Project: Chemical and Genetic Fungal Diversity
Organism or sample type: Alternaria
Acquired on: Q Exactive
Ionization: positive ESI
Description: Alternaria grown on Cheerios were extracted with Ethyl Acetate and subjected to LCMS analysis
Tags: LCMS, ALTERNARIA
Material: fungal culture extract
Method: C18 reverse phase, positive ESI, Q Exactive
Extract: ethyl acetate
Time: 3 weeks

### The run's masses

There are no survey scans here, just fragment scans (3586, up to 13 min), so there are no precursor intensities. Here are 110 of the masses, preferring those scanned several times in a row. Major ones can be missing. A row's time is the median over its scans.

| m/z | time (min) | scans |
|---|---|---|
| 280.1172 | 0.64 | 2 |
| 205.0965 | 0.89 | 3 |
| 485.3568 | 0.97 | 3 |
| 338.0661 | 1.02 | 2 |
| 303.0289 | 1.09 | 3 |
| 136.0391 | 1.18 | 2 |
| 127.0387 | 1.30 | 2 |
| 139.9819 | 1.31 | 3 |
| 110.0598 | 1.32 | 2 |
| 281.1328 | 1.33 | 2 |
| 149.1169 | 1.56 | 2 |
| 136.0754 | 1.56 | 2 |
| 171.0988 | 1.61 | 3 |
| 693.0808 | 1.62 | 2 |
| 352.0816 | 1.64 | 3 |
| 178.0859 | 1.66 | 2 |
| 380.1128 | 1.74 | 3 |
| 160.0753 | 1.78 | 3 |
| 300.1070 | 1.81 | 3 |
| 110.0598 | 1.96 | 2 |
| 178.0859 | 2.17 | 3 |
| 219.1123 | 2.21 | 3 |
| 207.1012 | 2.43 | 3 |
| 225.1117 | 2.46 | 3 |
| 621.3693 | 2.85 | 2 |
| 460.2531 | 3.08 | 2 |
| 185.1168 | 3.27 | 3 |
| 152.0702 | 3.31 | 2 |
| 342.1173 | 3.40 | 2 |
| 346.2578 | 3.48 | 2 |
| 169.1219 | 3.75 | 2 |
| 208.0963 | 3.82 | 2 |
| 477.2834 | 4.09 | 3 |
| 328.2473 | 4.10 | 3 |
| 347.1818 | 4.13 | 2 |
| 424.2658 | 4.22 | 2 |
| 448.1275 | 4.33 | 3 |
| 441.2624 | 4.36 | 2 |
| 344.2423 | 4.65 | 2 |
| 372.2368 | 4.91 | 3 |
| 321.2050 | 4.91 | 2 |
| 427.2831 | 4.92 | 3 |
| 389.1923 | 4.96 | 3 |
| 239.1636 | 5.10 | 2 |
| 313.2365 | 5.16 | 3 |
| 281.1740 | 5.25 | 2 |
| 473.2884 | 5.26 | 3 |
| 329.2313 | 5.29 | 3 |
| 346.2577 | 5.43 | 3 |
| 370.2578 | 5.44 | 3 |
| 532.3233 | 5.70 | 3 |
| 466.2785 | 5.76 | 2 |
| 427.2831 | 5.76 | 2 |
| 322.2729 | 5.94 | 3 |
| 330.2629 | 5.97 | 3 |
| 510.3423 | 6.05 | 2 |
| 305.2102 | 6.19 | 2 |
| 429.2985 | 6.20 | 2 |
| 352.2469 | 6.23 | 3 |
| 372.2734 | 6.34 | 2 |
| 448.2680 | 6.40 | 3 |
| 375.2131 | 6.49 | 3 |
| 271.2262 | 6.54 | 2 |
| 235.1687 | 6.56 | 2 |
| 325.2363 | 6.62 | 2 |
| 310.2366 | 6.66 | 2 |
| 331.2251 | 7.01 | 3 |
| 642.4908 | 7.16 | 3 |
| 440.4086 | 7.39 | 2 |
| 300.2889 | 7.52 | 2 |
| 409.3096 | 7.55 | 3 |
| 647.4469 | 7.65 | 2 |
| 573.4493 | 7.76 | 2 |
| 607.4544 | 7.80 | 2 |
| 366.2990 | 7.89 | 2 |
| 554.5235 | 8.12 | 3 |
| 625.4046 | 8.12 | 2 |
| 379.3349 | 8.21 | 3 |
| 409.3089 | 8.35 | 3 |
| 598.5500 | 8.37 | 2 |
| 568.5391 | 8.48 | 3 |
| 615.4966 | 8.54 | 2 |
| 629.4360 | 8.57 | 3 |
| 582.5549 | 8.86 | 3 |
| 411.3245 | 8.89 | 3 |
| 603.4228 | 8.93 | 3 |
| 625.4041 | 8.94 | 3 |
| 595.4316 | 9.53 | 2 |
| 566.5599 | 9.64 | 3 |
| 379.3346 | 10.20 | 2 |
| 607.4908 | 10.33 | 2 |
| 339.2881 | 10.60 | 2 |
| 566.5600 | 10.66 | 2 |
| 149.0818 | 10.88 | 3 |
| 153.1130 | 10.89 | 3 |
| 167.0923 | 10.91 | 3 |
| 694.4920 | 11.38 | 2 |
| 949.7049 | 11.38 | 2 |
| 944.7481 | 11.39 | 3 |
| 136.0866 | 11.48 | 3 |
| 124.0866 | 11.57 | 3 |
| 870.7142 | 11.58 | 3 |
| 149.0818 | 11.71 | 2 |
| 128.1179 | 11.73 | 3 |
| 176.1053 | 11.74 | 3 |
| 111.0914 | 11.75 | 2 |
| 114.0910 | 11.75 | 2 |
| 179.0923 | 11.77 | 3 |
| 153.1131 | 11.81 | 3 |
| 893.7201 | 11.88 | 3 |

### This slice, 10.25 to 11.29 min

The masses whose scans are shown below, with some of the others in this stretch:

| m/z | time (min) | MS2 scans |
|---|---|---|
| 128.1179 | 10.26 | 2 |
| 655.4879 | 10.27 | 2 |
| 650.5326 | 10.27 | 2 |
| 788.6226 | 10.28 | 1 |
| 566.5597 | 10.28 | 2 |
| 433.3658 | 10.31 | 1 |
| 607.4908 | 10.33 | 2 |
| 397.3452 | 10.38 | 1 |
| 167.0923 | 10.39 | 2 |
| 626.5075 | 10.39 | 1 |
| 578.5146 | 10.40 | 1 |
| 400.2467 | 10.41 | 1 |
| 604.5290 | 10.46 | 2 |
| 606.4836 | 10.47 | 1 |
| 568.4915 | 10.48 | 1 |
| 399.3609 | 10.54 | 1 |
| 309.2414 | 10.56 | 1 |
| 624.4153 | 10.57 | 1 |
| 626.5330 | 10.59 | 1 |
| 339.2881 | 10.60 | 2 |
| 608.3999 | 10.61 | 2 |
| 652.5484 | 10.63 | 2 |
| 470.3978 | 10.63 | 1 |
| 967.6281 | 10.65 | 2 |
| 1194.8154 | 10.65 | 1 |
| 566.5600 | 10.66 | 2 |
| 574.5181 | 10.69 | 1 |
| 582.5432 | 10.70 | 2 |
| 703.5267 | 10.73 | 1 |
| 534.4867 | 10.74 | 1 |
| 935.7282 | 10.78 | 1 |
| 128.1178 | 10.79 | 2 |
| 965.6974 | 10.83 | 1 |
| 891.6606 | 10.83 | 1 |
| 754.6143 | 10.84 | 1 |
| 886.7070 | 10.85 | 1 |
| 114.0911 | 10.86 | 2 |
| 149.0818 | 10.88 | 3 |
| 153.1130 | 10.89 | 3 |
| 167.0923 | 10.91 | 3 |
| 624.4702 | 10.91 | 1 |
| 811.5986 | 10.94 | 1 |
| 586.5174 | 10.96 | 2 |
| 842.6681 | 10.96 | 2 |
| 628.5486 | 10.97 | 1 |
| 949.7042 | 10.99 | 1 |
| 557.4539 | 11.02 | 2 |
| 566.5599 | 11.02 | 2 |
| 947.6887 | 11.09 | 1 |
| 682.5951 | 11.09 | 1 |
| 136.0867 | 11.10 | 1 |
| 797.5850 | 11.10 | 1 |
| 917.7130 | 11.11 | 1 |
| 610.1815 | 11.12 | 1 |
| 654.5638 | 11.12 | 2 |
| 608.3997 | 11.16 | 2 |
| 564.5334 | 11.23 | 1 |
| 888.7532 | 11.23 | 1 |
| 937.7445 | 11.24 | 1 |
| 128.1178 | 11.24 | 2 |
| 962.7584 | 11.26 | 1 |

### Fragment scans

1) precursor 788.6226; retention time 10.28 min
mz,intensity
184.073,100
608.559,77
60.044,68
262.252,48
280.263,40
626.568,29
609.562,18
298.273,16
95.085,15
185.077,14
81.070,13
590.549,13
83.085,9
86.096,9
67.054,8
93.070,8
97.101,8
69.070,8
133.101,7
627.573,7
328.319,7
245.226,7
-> Neutral losses: C6H12O6 to 608.559. Fragments with one fitting formula: 97.101 C7H13+, 95.085 C7H11+, 93.070 C7H9+, 86.096 C5H12N+, 83.085 C6H11+, 81.070 C6H9+, 69.070 C5H9+, 67.054 C5H7+, 60.044 C2H6NO+. Formula: undetermined. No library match.

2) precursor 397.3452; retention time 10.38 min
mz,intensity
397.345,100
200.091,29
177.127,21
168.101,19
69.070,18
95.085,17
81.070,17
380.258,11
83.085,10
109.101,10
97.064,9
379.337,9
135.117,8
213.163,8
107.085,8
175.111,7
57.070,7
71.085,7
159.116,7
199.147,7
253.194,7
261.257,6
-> Composition C28H45O+; not identified further. Class: Steroids and steroid derivatives.
Peak formulas, by exact mass:
  397.345: C28H45O+ (precursor)
  261.257: C19H33+ (loss of C9H12O)
  253.194: C19H25+ (loss of C9H20O)
  213.163: C16H21+ (loss of C12H24O)
  199.147: C15H19+ (loss of C13H26O)
  177.127: C12H17O+
  175.111: C12H15O+
  159.116: C12H15+
  135.117: C10H15+
  109.101: C8H13+
  107.085: C8H11+
  97.064: C6H9O+
  95.085: C7H11+
  83.085: C6H11+
  81.070: C6H9+
  71.085: C5H11+
  69.070: C5H9+
  57.070: C4H9+

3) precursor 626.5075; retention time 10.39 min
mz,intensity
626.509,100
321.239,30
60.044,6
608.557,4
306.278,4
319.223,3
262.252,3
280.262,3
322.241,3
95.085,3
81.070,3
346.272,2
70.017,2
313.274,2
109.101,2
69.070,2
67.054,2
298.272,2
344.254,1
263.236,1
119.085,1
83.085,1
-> Fragments with one fitting formula: 109.101 C8H13+, 95.085 C7H11+, 81.070 C6H9+, 69.070 C5H9+, 67.054 C5H7+, 60.044 C2H6NO+. Formula: undetermined. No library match.

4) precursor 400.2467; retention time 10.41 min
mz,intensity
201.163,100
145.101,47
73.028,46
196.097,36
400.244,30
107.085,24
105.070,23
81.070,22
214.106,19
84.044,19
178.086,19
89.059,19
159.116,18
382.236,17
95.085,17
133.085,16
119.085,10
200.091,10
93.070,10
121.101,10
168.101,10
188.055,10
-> C24H34NO4+; most likely C24H33NO4 as [M+H]+. No structure assigned.
Peak formulas, by exact mass:
  400.244: C24H34NO4+ (precursor)
  382.236: C24H32NO3+ (loss of H2O)
  214.106: C10H16NO4+ (loss of C14H18)
  201.163: C15H21+ (loss of C9H13NO4)
  200.091: C9H14NO4+
  196.097: C10H14NO3+
  178.086: C10H12NO2+
  168.101: C9H14NO2+
  159.116: C12H15+
  145.101: C11H13+
  119.085: C9H11+
  107.085: C8H11+
  105.070: C8H9+
  95.085: C7H11+
  93.070: C7H9+
  84.044: C4H6NO+
  81.070: C6H9+
  73.028: C3H5O2+

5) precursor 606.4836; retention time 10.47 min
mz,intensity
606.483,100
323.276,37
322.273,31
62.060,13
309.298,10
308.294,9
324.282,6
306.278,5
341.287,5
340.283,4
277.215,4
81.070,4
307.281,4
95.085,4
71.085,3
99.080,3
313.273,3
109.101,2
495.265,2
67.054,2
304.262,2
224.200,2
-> Tentative composition C38H65NNaO3+. Another ion of the same compound would help confirm this.
Peak formulas, by exact mass:
  606.483: C38H65NNaO3+ (precursor)
  340.283: C20H38NO3+
  322.273: C20H36NO2+
  313.273: C19H37O3+
  308.294: C20H38NO+
  306.278: C20H36NO+
  304.262: C20H34NO+
  277.215: C18H29O2+
  224.200: C14H26NO+
  109.101: C8H13+
  99.080: C6H11O+
  95.085: C7H11+
  81.070: C6H9+
  71.085: C5H11+
  67.054: C5H7+
  62.060: C2H8NO+

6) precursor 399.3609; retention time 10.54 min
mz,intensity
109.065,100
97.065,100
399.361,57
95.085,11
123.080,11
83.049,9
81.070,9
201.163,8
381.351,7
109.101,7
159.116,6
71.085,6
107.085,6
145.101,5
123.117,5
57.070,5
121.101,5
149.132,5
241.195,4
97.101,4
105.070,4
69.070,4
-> [M+H]+ of C28H46O; best candidate, uncertain: campest-4-en-3-one, CC(C)C(C)CCC(C)C1CCC2C3CCC4=CC(=O)CCC4(C)C3CCC12C. Class: Steroids and steroid derivatives.
Peak formulas, by exact mass:
  399.361: C28H47O+ (precursor)
  381.351: C28H45+ (loss of H2O)
  241.195: C18H25+ (loss of C10H22O)
  201.163: C15H21+ (loss of C13H26O)
  159.116: C12H15+
  149.132: C11H17+
  145.101: C11H13+
  123.117: C9H15+
  123.080: C8H11O+
  109.101: C8H13+
  109.065: C7H9O+
  107.085: C8H11+
  105.070: C8H9+
  97.101: C7H13+
  97.065: C6H9O+
  95.085: C7H11+
  83.049: C5H7O+
  81.070: C6H9+
  71.085: C5H11+
  69.070: C5H9+
  57.070: C4H9+
Chance of each structure for C28H46O [M+H]+:
  campest-4-en-3-one, CC(C)C(C)CCC(C)C1CCC2C3CCC4=CC(=O)CCC4(C)C3CCC12C (0.70)
  CCC(C)CCCC(C)C1CCC2C3CCC4=CC(=O)CCC4(C)C3CCC12C (0.03)
  other (0.27)

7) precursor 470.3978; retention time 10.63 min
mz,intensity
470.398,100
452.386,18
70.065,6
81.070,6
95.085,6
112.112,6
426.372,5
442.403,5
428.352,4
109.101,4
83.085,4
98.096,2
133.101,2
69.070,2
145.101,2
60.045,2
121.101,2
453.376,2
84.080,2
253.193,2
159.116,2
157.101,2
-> Composition C31H52NO2+; not identified further.
Peak formulas, by exact mass:
  470.398: C31H52NO2+ (precursor)
  442.403: C30H52NO+ (loss of CO)
  428.352: C28H46NO2+ (loss of C3H6)
  426.372: C29H48NO+ (loss of C2H4O)
  159.116: C12H15+
  157.101: C12H13+
  145.101: C11H13+
  112.112: C7H14N+
  109.101: C8H13+
  98.096: C6H12N+
  95.085: C7H11+
  84.080: C5H10N+
  83.085: C6H11+
  81.070: C6H9+
  70.065: C4H8N+
  69.070: C5H9+
  60.045: C2H6NO+

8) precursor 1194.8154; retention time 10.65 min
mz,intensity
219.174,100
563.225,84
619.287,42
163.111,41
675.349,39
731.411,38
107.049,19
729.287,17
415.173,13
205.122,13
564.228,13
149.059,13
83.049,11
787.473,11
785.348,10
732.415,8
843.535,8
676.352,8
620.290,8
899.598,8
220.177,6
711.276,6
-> Likely Antioxidant 1010, CC(C)(C)c1cc(CCC(=O)OCC(COC(=O)CCc2cc(C(C)(C)C)c(O)c(C(C)(C)C)c2)(COC(=O)CCc2cc(C(C)(C)C)c(O)c(C(C)(C)C)c2)COC(=O)CCc2cc(C(C)(C)C)c(O)c(C(C)(C)C)c2)cc(C(C)(C)C)c1O (C73H108O12, [M+NH4]+).
Peak formulas, by exact mass:
  899.598: C56H83O9+
  731.411: C44H59O9+
  729.287: C41H45O12+
  415.173: C23H27O7+
  219.174: C15H23O+
  205.122: C13H17O2+
  163.111: C11H15O+
  149.059: C9H9O2+
  107.049: C7H7O+ hydroxybenzyl
  83.049: C5H7O+
Chance of each structure for C73H108O12 [M+NH4]+:
  Antioxidant 1010, CC(C)(C)c1cc(CCC(=O)OCC(COC(=O)CCc2cc(C(C)(C)C)c(O)c(C(C)(C)C)c2)(COC(=O)CCc2cc(C(C)(C)C)c(O)c(C(C)(C)C)c2)COC(=O)CCc2cc(C(C)(C)C)c(O)c(C(C)(C)C)c2)cc(C(C)(C)C)c1O (0.84)
  other (0.16)

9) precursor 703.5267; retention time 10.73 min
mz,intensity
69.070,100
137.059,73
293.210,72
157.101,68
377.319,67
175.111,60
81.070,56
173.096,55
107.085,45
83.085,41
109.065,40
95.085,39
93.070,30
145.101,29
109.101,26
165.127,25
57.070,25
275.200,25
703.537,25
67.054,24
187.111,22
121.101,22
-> Fragments with one fitting formula: 165.127 C11H17O+, 157.101 C12H13+, 145.101 C11H13+, 137.059 C8H9O2+, 109.101 C8H13+, 109.065 C7H9O+, 107.085 C8H11+, 95.085 C7H11+, 93.070 C7H9+, 83.085 C6H11+, 81.070 C6H9+, 69.070 C5H9+, 67.054 C5H7+, 57.070 C4H9+. Candidate ion formulas, none certain: C46H71O5+ 0.42; C39H76O8P+ 0.19; C38H75N2O7S+ 0.09. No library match.

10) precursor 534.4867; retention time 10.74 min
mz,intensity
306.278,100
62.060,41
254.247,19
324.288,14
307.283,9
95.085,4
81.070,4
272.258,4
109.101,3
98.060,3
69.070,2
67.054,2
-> C34H64NO3+; most likely C34H63NO3 as [M+H]+. No structure assigned. Class: Fatty Acyls.
Peak formulas, by exact mass:
  324.288: C20H38NO2+
  306.278: C20H36NO+
  254.247: C16H32NO+
  62.060: C2H8NO+
Chance of each structure for C34H63NO3 [M+H]+:
  CCCCCC=CCC=CCCCCCCCC(=O)NCCOC(=O)CCCCCCCCCCCCC (in silico) (0.17)
  CCCCCC=CCC=CCCCCCCCC(=O)OCCNC(=O)CCCCCCCCCCCCC (in silico) (0.03)
  other (0.80)

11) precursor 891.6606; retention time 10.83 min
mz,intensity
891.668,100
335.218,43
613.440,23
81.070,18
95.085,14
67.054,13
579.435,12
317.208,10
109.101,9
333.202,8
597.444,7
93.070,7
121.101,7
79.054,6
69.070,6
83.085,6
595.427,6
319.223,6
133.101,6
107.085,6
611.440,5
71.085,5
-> Fragments with one fitting formula: 109.101 C8H13+, 107.085 C8H11+, 95.085 C7H11+, 93.070 C7H9+, 83.085 C6H11+, 81.070 C6H9+, 79.054 C6H7+, 71.085 C5H11+, 69.070 C5H9+, 67.054 C5H7+. Formula: undetermined. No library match.

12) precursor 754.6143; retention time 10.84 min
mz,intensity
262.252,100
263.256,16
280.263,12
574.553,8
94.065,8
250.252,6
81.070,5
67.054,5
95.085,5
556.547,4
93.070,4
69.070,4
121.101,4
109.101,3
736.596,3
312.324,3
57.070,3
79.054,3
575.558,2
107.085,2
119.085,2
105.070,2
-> A weak lead: HexCer 38:2;O2, C44H83NO8, [M+H]+.
Peak formulas, by exact mass:
  574.553: C38H72NO2+ (loss of C6H12O6)
  280.263: C18H34NO+
  262.252: C18H32N+
  250.252: C17H32N+
  95.085: C7H11+
  94.065: C6H8N+
  81.070: C6H9+
  67.054: C5H7+

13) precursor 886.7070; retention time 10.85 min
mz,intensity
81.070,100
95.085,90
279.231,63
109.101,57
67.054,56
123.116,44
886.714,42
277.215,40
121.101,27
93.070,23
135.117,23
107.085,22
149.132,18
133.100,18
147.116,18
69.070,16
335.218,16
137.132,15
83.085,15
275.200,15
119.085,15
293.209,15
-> Fragments with one fitting formula: 149.132 C11H17+, 147.116 C11H15+, 137.132 C10H17+, 135.117 C10H15+, 123.116 C9H15+, 119.085 C9H11+, 109.101 C8H13+, 107.085 C8H11+, 95.085 C7H11+, 93.070 C7H9+, 83.085 C6H11+, 81.070 C6H9+, 69.070 C5H9+, 67.054 C5H7+. Formula: undetermined. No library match.

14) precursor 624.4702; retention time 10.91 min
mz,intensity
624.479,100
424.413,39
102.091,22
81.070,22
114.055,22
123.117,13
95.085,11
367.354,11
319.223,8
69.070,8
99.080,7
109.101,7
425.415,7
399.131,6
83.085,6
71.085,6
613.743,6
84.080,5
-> Fragments with one fitting formula: 123.117 C9H15+, 114.055 C5H8NO2+, 109.101 C8H13+, 102.091 C5H12NO+, 99.080 C6H11O+, 95.085 C7H11+, 83.085 C6H11+, 81.070 C6H9+, 71.085 C5H11+, 69.070 C5H9+. Formula: undetermined. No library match.

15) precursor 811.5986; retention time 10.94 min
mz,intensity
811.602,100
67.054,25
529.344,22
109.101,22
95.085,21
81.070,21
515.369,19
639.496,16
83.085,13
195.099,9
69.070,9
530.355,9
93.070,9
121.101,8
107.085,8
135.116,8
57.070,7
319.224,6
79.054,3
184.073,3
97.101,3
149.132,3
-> Fragments with one fitting formula: 149.132 C11H17+, 135.116 C10H15+, 109.101 C8H13+, 107.085 C8H11+, 97.101 C7H13+, 95.085 C7H11+, 93.070 C7H9+, 83.085 C6H11+, 81.070 C6H9+, 79.054 C6H7+, 69.070 C5H9+, 67.054 C5H7+, 57.070 C4H9+. Formula: undetermined. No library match.

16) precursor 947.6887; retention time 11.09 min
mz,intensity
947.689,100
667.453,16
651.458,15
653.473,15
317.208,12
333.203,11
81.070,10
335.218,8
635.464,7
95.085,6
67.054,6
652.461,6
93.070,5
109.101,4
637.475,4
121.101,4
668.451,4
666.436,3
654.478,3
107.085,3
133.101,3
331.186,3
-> Fragments with one fitting formula: 109.101 C8H13+, 107.085 C8H11+, 95.085 C7H11+, 93.070 C7H9+, 81.070 C6H9+, 67.054 C5H7+. Formula: undetermined. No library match.

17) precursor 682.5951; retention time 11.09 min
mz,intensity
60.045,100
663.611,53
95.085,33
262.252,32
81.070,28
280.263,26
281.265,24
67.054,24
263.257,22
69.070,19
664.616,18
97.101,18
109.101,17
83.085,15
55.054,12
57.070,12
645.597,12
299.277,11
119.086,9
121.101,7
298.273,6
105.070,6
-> Fragments with one fitting formula: 109.101 C8H13+, 105.070 C8H9+, 97.101 C7H13+, 95.085 C7H11+, 83.085 C6H11+, 81.070 C6H9+, 69.070 C5H9+, 67.054 C5H7+, 60.045 C2H6NO+, 57.070 C4H9+, 55.054 C4H7+. Formula: undetermined. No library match.

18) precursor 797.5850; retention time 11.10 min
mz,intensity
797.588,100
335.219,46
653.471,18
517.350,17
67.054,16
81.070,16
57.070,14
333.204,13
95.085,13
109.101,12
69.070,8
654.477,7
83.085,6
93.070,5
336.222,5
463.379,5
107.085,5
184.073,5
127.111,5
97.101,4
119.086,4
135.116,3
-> Fragments with one fitting formula: 135.116 C10H15+, 127.111 C8H15O+, 109.101 C8H13+, 107.085 C8H11+, 97.101 C7H13+, 95.085 C7H11+, 93.070 C7H9+, 83.085 C6H11+, 81.070 C6H9+, 69.070 C5H9+, 67.054 C5H7+, 57.070 C4H9+. Formula: undetermined. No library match.

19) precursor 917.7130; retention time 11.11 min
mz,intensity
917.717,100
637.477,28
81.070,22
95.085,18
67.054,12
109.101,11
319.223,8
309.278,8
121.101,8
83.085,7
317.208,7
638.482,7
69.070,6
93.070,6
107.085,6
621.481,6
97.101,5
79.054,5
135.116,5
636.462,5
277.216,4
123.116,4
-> Fragments with one fitting formula: 135.116 C10H15+, 109.101 C8H13+, 107.085 C8H11+, 97.101 C7H13+, 95.085 C7H11+, 93.070 C7H9+, 83.085 C6H11+, 81.070 C6H9+, 79.054 C6H7+, 69.070 C5H9+, 67.054 C5H7+. Formula: undetermined. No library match.

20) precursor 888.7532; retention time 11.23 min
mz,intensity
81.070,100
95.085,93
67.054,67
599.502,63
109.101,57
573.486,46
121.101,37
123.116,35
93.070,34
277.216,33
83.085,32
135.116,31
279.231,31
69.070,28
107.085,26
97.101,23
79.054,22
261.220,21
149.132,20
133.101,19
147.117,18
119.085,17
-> Fragments with one fitting formula: 149.132 C11H17+, 147.117 C11H15+, 135.116 C10H15+, 123.116 C9H15+, 119.085 C9H11+, 109.101 C8H13+, 107.085 C8H11+, 97.101 C7H13+, 95.085 C7H11+, 93.070 C7H9+, 83.085 C6H11+, 81.070 C6H9+, 79.054 C6H7+, 69.070 C5H9+, 67.054 C5H7+. Formula: undetermined. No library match.

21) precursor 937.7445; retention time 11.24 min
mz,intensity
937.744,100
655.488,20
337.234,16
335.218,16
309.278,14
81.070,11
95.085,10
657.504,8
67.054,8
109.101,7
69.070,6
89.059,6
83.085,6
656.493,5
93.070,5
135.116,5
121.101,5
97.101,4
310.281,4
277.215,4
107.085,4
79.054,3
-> Tentative composition C57H102NaO8+.
Peak formulas, by exact mass:
  937.744: C57H102NaO8+ (precursor)
  657.504: C39H70NaO6+
  655.488: C39H68NaO6+
  337.234: C18H34NaO4+
  335.218: C18H32NaO4+
  309.278: C20H37O2+
  277.215: C18H29O2+
  135.116: C10H15+
  109.101: C8H13+
  107.085: C8H11+
  97.101: C7H13+
  95.085: C7H11+
  93.070: C7H9+
  83.085: C6H11+
  81.070: C6H9+
  79.054: C6H7+
  69.070: C5H9+
  67.054: C5H7+

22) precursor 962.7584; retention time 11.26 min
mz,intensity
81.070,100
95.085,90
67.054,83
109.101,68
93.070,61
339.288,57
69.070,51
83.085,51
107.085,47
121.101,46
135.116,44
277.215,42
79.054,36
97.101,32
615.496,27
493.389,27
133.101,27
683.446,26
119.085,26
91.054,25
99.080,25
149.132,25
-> Fragments with one fitting formula: 149.132 C11H17+, 135.116 C10H15+, 119.085 C9H11+, 109.101 C8H13+, 107.085 C8H11+, 99.080 C6H11O+, 97.101 C7H13+, 95.085 C7H11+, 93.070 C7H9+, 91.054 C7H7+, 83.085 C6H11+, 81.070 C6H9+, 79.054 C6H7+, 69.070 C5H9+, 67.054 C5H7+. Possible markers: 91.054 (benzyl or tropylium). Formula: undetermined. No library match.

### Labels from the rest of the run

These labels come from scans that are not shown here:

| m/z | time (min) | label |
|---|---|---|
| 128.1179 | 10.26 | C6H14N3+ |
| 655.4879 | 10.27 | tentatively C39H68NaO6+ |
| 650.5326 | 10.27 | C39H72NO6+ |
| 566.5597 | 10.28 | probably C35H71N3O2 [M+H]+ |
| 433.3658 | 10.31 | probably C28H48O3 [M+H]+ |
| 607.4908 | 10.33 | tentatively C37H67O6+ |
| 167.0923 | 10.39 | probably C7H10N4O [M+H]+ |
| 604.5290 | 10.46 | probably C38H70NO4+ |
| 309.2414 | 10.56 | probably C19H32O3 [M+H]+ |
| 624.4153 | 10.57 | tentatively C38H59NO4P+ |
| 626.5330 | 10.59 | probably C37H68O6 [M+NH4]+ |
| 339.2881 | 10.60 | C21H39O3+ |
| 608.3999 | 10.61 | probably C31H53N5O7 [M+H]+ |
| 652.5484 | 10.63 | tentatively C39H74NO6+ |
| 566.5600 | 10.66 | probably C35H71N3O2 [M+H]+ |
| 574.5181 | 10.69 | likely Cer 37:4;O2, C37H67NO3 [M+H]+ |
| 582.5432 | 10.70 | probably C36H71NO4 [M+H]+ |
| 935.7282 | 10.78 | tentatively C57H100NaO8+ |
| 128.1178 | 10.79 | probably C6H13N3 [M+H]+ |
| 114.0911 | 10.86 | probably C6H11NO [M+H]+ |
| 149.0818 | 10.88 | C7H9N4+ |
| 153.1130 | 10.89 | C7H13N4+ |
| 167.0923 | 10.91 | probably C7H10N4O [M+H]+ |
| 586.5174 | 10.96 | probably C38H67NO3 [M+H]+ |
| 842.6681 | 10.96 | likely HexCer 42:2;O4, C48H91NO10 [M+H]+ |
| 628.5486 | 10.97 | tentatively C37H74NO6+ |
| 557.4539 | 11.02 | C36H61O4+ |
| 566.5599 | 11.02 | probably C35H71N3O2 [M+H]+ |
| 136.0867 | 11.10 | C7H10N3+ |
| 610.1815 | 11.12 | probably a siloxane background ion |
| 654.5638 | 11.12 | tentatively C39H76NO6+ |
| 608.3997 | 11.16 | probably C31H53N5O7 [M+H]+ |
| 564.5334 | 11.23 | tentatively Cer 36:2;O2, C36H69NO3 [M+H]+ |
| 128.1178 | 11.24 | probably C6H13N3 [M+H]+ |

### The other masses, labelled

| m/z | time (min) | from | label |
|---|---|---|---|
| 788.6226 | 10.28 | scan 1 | not assigned |
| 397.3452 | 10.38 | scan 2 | C28H45O+ |
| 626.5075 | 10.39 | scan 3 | not assigned |
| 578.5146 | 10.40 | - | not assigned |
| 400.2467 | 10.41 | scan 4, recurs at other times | probably C24H33NO4 [M+H]+ (perhaps background, or a peak's tail) |
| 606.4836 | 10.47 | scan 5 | tentatively C38H65NNaO3+ |
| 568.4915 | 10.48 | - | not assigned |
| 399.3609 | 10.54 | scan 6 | tentatively campest-4-en-3-one, C28H46O [M+H]+ |
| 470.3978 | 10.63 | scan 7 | C31H52NO2+ |
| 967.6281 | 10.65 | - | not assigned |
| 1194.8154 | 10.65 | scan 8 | likely Antioxidant 1010, C73H108O12 [M+NH4]+, usually a lab contaminant |
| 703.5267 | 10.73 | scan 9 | not assigned |
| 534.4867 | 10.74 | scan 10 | probably C34H63NO3 [M+H]+ |
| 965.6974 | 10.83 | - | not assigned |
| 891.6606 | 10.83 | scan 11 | not assigned |
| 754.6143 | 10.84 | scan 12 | tentatively HexCer 38:2;O2, C44H83NO8 [M+H]+ |
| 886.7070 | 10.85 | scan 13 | not assigned |
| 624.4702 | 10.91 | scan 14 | not assigned |
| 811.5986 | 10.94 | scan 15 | not assigned |
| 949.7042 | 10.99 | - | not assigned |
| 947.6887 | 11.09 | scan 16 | not assigned |
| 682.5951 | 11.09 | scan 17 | not assigned |
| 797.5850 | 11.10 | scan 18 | not assigned |
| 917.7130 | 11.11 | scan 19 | not assigned |
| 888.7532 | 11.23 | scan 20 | not assigned |
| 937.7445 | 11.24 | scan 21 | tentatively C57H102NaO8+ |
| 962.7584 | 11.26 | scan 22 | not assigned |